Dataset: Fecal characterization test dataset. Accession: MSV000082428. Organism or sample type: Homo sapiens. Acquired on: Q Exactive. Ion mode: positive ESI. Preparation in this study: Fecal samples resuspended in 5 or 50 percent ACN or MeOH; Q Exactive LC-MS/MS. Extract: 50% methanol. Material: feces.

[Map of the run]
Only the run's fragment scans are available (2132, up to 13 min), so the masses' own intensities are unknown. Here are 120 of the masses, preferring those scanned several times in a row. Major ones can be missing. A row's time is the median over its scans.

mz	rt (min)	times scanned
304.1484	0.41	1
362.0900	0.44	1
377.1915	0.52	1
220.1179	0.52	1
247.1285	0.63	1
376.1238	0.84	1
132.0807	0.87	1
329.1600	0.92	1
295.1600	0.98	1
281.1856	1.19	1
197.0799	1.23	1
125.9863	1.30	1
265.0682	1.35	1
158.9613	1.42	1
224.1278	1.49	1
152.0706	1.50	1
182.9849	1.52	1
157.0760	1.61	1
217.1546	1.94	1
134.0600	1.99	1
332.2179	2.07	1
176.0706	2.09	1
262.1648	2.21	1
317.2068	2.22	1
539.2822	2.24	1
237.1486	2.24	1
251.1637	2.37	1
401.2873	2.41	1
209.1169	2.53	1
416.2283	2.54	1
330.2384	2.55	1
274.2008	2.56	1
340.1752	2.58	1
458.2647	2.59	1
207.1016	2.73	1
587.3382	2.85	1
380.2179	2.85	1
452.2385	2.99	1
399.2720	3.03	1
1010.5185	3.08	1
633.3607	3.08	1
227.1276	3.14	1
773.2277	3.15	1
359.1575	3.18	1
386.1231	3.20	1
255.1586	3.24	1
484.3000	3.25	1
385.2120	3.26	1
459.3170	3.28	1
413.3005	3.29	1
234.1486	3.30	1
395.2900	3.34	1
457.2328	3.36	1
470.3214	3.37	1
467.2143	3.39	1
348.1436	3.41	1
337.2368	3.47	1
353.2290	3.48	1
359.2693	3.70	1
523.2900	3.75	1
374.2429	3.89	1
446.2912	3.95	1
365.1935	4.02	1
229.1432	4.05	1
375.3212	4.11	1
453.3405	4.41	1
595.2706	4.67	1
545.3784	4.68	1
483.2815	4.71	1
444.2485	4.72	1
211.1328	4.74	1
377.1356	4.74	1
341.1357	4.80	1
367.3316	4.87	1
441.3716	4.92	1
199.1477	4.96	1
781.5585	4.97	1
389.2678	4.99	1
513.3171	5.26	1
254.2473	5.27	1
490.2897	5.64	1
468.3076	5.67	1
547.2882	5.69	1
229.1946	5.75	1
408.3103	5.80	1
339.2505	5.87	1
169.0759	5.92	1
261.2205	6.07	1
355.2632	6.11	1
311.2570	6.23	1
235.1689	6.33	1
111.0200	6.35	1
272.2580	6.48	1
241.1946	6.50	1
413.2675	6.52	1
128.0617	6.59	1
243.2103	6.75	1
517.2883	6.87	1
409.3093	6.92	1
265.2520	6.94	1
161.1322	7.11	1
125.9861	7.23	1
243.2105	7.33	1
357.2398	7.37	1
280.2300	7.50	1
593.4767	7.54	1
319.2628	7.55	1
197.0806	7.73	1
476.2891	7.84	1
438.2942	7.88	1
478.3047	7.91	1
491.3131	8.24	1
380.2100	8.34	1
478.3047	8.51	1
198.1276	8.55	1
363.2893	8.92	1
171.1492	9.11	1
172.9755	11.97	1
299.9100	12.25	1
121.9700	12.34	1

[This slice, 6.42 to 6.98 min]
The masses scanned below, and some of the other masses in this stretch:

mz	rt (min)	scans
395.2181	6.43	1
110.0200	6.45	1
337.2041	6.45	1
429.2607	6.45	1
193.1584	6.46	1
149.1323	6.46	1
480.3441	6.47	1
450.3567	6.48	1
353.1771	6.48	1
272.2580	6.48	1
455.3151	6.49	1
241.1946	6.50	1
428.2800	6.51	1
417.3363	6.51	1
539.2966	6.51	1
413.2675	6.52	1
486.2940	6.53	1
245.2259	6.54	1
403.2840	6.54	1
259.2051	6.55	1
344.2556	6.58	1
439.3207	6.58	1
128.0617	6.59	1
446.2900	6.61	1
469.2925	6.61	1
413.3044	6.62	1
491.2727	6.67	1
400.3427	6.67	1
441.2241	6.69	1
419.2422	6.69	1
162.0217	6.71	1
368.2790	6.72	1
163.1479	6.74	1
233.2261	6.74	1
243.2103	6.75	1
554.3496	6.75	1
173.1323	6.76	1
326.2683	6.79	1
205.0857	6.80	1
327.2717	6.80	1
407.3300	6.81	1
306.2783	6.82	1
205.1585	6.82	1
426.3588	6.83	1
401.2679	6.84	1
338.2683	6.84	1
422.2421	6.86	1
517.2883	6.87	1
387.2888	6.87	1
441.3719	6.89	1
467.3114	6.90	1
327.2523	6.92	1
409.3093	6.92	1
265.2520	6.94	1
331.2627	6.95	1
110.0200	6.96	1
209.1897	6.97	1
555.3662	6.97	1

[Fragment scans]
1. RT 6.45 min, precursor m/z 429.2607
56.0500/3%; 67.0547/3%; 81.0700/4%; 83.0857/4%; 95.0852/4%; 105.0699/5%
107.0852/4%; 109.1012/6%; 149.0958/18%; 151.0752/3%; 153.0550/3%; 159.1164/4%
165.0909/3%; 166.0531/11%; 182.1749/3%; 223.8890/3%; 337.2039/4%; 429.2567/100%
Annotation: Low-mass fragments fit 109.1012 C8H13+, 107.0852 C8H11+, 105.0699 C8H9+, 95.0852 C7H11+, 81.0700 C6H9+.

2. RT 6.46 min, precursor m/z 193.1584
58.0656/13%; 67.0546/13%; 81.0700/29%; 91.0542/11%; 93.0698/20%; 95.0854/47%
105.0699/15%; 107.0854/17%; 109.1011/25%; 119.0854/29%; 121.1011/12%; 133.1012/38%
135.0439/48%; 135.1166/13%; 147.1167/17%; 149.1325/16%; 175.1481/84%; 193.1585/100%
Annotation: Assigned product ions: 175.1481 C13H19+, 95.0854 C7H11+. Ion formula C13H21O+; adduct and structure open.

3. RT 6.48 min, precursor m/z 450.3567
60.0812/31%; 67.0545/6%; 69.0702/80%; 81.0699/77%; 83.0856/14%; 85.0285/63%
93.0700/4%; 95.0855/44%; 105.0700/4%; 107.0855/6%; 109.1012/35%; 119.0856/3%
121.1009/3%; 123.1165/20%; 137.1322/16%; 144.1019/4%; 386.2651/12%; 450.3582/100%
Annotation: Ion formula C27H48NO4+; adduct and structure open.

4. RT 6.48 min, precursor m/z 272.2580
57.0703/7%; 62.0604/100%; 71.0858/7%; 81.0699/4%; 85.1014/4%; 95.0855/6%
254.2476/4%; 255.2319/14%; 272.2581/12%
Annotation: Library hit: Myristoyl Ethanolamide; C16H33NO2; [M+H]+; C(CO)NC(=O)CCCCCCCCCCCCC. Lipid shorthand: NAE 14:0. The spectrum does not place double bonds or branches. Class: Organic nitrogen compounds > Organonitrogen compounds.

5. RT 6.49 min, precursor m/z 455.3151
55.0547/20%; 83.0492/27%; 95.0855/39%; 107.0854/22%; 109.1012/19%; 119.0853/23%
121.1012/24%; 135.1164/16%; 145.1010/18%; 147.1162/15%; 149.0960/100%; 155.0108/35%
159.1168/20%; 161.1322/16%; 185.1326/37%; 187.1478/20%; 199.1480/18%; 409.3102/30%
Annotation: Assigned ions: 149.0960 C10H13O+, 95.0855 C7H11+. Tentative composition C29H43O4+.
Structure candidates for C29H42O4 [M+H]+, most likely first:
- CC1(C)CCC2(C(=O)O)CCC3C(=CC(=O)C4C3(C)CCC3C(C)(C)C(=O)CCC34C)C2C1, p=0.11
- CC1C(=O)CCC2(C)C3=CC(=O)C4C5CC(C)(C)CCC5(C(=O)O)CCC4(C)C3(C)CCC12, p=0.04
- something else, p=0.85

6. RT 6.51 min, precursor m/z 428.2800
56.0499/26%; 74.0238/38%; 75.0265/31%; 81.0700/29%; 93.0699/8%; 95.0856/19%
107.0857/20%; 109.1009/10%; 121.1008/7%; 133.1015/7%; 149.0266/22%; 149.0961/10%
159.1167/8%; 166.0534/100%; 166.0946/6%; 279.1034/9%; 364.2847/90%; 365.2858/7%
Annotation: Fragments: 364.2847 C22H38NO3+, 166.0534 C5H12NO3S+, 81.0700 C6H9+, 75.0265 C3H7S+, 74.0238 C2H4NO2+, 56.0499 C3H6N+. Likely formula C23H41NO4S ([M+H]+, ion C23H42NO4S+). Class: Carboxylic acids and derivatives.

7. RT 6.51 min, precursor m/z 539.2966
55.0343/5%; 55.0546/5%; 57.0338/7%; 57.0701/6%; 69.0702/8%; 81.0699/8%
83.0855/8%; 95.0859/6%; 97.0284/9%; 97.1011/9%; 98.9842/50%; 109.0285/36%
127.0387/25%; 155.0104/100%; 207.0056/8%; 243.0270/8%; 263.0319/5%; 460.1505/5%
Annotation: Low-mass fragments fit 127.0387 C6H7O3+, 109.0285 C6H5O2+, 97.1011 C7H13+, 97.0284 C5H5O2+, 83.0855 C6H11+. Candidate ion formulas, none certain: C25H48O10P+, score 0.59; C30H44NaO7+, score 0.36. Top candidate: [M+H]+ of C25H47O10P.

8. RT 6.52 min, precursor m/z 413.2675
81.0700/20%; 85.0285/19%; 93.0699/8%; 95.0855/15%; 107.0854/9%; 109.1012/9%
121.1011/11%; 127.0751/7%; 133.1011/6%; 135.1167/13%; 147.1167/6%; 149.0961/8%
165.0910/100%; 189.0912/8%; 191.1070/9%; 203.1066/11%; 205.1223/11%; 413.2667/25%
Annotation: Assigned product ions: 165.0910 C10H13O2+, 81.0700 C6H9+. Tentative composition C26H37O4+.

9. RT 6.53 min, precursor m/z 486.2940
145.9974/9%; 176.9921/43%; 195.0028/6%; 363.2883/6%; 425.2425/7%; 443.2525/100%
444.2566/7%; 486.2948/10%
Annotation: [M+Na]+ of LPE O-18:2, C23H46NO6P.

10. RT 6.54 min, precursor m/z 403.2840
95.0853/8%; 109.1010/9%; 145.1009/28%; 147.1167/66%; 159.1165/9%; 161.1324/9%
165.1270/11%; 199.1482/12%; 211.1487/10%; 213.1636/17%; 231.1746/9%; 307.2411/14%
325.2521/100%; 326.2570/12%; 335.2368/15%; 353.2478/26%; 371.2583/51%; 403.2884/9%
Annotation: Ion formula C25H39O4+; adduct and structure open. Class: Steroids and steroid derivatives.

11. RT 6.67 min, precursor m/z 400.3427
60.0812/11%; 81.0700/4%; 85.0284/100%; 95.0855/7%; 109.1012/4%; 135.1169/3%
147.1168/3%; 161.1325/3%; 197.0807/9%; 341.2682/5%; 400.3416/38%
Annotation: Assigned product ions: 95.0855 C7H11+, 85.0284 C4H5O2+, 60.0812 C3H10N+. Level 3: CAR 16:0 | C23H45NO4 | [M+H]+.

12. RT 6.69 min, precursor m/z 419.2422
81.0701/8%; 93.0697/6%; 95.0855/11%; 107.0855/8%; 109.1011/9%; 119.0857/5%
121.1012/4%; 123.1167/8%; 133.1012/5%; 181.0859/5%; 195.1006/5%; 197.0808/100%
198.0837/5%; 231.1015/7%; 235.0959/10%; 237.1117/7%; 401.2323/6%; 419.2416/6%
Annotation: Fragment formulas: 235.0959 C13H15O4+, 197.0808 C10H13O4+, 109.1011 C8H13+, 95.0855 C7H11+. Ion formula C24H35O6+; adduct and structure open. Class: Prenol lipids.

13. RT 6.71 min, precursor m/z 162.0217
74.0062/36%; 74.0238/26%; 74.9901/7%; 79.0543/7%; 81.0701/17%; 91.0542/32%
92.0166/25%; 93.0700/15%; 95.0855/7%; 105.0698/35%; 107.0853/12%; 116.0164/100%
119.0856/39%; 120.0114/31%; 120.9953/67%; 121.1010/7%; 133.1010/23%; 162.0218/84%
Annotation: Ion formula C5H8NO3S+; adduct and structure open. Class: Carboxylic acids and derivatives.

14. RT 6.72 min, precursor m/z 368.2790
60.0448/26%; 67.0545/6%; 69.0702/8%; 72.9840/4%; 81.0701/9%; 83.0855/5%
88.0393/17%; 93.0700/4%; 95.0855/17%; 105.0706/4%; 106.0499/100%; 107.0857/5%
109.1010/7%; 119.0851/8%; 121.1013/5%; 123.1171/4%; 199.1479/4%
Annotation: Ion formula C21H38NO4+; adduct and structure open. Class: Carboxylic acids and derivatives.

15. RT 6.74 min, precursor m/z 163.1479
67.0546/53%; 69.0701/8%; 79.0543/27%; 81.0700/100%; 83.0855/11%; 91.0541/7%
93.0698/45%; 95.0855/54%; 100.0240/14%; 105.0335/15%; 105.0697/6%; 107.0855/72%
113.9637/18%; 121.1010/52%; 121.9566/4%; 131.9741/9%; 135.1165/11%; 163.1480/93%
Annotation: Ion formula C12H19+; adduct and structure open.

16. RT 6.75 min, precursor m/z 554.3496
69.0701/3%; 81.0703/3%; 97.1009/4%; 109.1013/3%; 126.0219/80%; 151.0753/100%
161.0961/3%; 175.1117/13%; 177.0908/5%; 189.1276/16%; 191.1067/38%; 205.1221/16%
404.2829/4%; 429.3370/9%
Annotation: Likely formula C30H51NO6S ([M+H]+, ion C30H52NO6S+). Class: Prenol lipids.
Structure candidates for C30H51NO6S [M+H]+, most likely first:
- Cc1c(O)cc2c(c1C)OC(C)(CCCC(C)CCCC(C)CCCC(C)C(=O)NCCS(=O)(=O)O)CC2 (in silico), p=0.20
- something else, p=0.80

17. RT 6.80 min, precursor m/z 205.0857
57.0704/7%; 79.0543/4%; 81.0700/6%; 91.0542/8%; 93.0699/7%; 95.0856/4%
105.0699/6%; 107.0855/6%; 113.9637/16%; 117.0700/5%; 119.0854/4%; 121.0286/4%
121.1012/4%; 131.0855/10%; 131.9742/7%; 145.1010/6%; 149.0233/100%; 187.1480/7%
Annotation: Ion formula C12H13O3+; adduct and structure open.

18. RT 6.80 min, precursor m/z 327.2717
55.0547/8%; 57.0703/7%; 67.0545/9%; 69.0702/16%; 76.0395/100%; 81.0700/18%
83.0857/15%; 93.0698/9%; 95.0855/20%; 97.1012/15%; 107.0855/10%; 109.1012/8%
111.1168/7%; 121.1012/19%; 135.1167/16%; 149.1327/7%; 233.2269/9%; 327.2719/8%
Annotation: Likely the lipid FA 17:1 amide of glycine (C19H35NO3, [M+H]+). The selected precursor is its M+1 isotope peak.

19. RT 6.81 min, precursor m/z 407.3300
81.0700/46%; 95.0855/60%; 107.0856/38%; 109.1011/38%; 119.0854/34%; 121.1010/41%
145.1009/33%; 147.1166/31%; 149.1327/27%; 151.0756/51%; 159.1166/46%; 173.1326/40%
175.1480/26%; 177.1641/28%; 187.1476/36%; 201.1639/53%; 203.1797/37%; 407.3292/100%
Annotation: Peaks explained: 201.1639 C15H21+, 159.1166 C12H15+, 95.0855 C7H11+, 81.0700 C6H9+. Ion formula C29H43O+; adduct and structure open.

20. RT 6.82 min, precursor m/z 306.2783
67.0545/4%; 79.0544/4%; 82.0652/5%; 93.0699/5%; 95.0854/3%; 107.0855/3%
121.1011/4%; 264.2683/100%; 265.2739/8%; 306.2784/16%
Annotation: Assigned ions: 264.2683 C18H34N+, 121.1011 C9H13+, 93.0699 C7H9+, 82.0652 C5H8N+. Tentative composition C20H36NO+.

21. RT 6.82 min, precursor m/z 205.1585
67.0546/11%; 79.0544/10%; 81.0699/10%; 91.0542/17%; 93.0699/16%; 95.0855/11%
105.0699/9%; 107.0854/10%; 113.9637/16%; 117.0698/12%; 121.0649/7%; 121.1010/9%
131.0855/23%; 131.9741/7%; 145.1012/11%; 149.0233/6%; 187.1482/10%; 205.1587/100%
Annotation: Ion formula C14H21O+; adduct and structure open.

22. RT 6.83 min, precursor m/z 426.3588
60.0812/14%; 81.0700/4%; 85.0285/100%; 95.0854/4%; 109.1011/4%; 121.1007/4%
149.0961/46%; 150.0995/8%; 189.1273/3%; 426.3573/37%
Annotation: Lipid: CAR 18:1 (C25H47NO4, [M+H]+).

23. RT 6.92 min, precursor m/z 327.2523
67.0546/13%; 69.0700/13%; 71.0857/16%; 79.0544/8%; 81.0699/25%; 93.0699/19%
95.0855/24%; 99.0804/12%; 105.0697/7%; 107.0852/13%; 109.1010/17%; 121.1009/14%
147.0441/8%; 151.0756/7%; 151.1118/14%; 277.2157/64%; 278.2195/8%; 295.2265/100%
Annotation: Likely formula C19H34O4 ([M+H]+, ion C19H35O4+).

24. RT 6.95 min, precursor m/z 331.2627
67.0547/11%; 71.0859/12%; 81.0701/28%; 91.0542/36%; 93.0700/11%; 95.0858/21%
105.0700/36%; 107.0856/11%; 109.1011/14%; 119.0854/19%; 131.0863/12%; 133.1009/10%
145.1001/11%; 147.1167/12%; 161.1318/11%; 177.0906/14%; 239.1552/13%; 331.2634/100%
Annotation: Ion formula C22H35O2+; adduct and structure open.

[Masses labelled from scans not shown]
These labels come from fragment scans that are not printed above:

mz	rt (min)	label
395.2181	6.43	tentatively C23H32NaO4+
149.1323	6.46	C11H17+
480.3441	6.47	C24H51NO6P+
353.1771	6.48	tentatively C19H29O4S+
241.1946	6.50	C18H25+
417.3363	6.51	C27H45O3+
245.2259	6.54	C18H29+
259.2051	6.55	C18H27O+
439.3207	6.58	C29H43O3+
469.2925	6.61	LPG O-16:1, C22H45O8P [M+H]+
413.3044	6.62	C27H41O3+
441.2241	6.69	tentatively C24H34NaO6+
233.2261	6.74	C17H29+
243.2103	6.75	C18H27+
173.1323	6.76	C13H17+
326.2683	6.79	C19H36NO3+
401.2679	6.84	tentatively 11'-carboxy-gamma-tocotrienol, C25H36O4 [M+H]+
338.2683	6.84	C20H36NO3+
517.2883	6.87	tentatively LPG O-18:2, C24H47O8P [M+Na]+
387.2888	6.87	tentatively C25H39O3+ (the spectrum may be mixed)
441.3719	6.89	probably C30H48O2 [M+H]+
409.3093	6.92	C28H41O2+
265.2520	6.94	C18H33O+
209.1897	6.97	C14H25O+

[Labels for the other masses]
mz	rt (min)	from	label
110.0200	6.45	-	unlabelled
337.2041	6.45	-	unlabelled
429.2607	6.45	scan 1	unlabelled
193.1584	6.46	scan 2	C13H21O+
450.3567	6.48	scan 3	C27H48NO4+
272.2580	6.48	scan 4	putatively Myristoyl Ethanolamide or an isomer, C16H33NO2 [M+H]+
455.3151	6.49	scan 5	tentatively C29H43O4+
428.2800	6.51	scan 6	probably C23H41NO4S [M+H]+
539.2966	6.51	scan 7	unlabelled
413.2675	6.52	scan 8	tentatively C26H37O4+
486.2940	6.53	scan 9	LPE O-18:2, C23H46NO6P [M+Na]+
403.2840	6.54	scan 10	C25H39O4+
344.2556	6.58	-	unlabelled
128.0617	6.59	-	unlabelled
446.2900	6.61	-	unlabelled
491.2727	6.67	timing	probably [M+Na]+ of the molecule that gives 469.2925 (LPG O-16:1)
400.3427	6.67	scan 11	CAR 16:0, C23H45NO4 [M+H]+
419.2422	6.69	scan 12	C24H35O6+
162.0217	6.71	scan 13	C5H8NO3S+
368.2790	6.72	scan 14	C21H38NO4+
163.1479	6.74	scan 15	C12H19+
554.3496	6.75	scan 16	probably C30H51NO6S [M+H]+
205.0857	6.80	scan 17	C12H13O3+
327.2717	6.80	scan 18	perhaps an isotope peak of C19H36NO3+
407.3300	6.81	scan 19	C29H43O+
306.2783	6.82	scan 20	tentatively C20H36NO+
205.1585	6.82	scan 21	C14H21O+
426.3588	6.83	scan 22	CAR 18:1, C25H47NO4 [M+H]+
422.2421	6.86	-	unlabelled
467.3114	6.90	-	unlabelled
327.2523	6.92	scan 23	probably C19H34O4 [M+H]+
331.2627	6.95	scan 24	C22H35O2+
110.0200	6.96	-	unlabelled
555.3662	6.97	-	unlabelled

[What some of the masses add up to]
- At 6.61 min, 2 masses probably come from one molecule, LPG O-16:1 (C22H45O8P): 469.2925 [M+H]+ and 491.2727 [M+Na]+.